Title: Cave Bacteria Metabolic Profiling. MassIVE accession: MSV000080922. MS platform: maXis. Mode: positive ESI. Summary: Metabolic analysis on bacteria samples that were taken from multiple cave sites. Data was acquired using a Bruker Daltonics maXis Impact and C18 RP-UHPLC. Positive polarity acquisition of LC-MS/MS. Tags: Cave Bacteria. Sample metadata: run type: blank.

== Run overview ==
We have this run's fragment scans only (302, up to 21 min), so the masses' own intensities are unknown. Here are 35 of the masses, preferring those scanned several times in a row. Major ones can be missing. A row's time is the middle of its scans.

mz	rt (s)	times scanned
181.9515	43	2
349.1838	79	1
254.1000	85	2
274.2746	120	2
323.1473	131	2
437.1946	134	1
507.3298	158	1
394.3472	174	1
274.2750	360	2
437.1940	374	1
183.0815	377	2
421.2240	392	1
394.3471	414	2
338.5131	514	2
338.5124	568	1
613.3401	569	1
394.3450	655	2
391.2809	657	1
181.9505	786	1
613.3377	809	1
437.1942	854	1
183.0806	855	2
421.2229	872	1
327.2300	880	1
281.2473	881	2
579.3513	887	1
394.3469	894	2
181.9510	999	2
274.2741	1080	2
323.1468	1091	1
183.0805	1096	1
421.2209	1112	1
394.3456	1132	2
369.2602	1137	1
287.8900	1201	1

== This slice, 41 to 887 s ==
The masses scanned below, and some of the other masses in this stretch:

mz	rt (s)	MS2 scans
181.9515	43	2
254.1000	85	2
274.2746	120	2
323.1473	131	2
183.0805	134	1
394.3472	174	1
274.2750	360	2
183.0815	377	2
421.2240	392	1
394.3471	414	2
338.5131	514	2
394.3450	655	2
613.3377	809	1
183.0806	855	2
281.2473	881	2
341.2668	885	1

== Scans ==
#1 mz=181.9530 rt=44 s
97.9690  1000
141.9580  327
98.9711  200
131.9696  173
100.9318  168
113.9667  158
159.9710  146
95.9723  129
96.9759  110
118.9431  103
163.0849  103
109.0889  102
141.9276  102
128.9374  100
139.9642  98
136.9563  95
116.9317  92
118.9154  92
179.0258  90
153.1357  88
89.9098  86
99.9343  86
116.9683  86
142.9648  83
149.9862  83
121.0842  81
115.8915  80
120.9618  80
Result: Unknown.

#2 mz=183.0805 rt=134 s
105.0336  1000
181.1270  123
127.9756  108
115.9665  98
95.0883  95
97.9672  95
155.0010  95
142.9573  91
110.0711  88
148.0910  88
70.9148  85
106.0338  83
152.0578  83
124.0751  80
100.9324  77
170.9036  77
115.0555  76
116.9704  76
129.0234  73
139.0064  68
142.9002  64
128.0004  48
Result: Ion formula probably C13H11O+. (p = 0.63).
Peak formulas, by exact mass: 115.0555 C9H7+ (loss of C4H4O); 105.0336 C7H5O+ (loss of C6H6)

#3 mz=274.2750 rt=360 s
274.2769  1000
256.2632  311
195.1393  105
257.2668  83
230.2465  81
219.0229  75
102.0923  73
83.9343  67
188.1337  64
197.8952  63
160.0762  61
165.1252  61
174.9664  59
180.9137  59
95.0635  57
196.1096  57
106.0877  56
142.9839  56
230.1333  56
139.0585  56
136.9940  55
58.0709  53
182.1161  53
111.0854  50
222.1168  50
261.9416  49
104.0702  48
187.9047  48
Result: Ion formula probably C16H36NO2+.

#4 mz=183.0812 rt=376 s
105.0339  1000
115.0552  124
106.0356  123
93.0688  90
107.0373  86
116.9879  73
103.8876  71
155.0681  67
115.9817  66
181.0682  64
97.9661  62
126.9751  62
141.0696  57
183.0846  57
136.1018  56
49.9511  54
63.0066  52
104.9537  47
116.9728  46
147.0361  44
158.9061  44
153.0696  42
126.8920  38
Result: Ion C13H11O+, likely [M+H]+ of C13H10O; structure open. (p = 0.79).
Peak formulas, by exact mass: 153.0696 C12H9+ (loss of CH2O); 141.0696 C11H9+ (loss of C2H2O); 115.0552 C9H7+ (loss of C4H4O); 105.0339 C7H5O+ (loss of C6H6)
Ranked candidates for C13H10O [M+H]+: Benzophenone, O=C(c1ccccc1)c1ccccc1: 0.43; Atractylodin, CC=CC#CC#CC=Cc1ccco1: 0.07; other: 0.50

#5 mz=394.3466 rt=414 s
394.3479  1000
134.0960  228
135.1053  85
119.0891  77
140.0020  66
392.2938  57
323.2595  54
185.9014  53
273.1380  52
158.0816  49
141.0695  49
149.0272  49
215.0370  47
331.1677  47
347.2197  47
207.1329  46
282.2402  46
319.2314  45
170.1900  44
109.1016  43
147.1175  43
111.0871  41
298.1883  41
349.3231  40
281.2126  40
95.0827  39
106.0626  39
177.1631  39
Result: [M+H]+ of C28H43N, probably DODPA, CC(C)(C)CC(C)(C)c1ccc(Nc2ccc(C(C)(C)CC(C)(C)C)cc2)cc1.

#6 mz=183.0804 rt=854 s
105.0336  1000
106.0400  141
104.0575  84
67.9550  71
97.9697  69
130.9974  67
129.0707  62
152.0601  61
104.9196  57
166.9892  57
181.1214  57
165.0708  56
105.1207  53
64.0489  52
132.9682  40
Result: Ion C13H11O+, likely [M+H]+ of C13H10O; structure open. This scan alone may not settle the call. (p = 0.74).
Peak formulas, by exact mass: 165.0708 C13H9+ (loss of H2O); 129.0707 C10H9+ (loss of C3H2O); 105.0336 C7H5O+ (loss of C6H6)
Ranked candidates for C13H10O [M+H]+: Benzophenone, O=C(c1ccccc1)c1ccccc1: 0.28; Atractylodin, CC=CC#CC#CC=Cc1ccco1: 0.10; Carlina oxide, C(#Cc1ccco1)Cc1ccccc1: 0.04; other: 0.58

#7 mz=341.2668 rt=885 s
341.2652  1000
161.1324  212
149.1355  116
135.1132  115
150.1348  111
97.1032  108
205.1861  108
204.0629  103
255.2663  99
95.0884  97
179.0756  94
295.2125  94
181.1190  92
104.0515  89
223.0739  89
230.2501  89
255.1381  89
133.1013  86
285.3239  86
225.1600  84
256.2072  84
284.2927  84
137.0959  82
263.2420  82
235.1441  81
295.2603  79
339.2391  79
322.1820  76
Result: Losses from the precursor: CH2O2 to 295.2603, C3H2O3 to 255.2663.

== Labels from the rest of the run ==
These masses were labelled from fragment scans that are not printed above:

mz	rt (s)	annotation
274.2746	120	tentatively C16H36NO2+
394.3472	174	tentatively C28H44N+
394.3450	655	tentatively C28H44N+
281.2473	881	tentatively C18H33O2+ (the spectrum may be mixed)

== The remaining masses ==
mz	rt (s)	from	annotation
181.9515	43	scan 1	unlabelled
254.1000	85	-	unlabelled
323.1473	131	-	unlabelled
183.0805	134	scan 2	tentatively C13H11O+
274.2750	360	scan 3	tentatively C16H36NO2+
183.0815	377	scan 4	probably C13H10O [M+H]+
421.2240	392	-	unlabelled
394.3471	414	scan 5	likely DODPA, C28H43N [M+H]+, usually a lab contaminant
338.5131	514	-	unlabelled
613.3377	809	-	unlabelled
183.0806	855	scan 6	probably C13H10O [M+H]+
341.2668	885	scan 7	unlabelled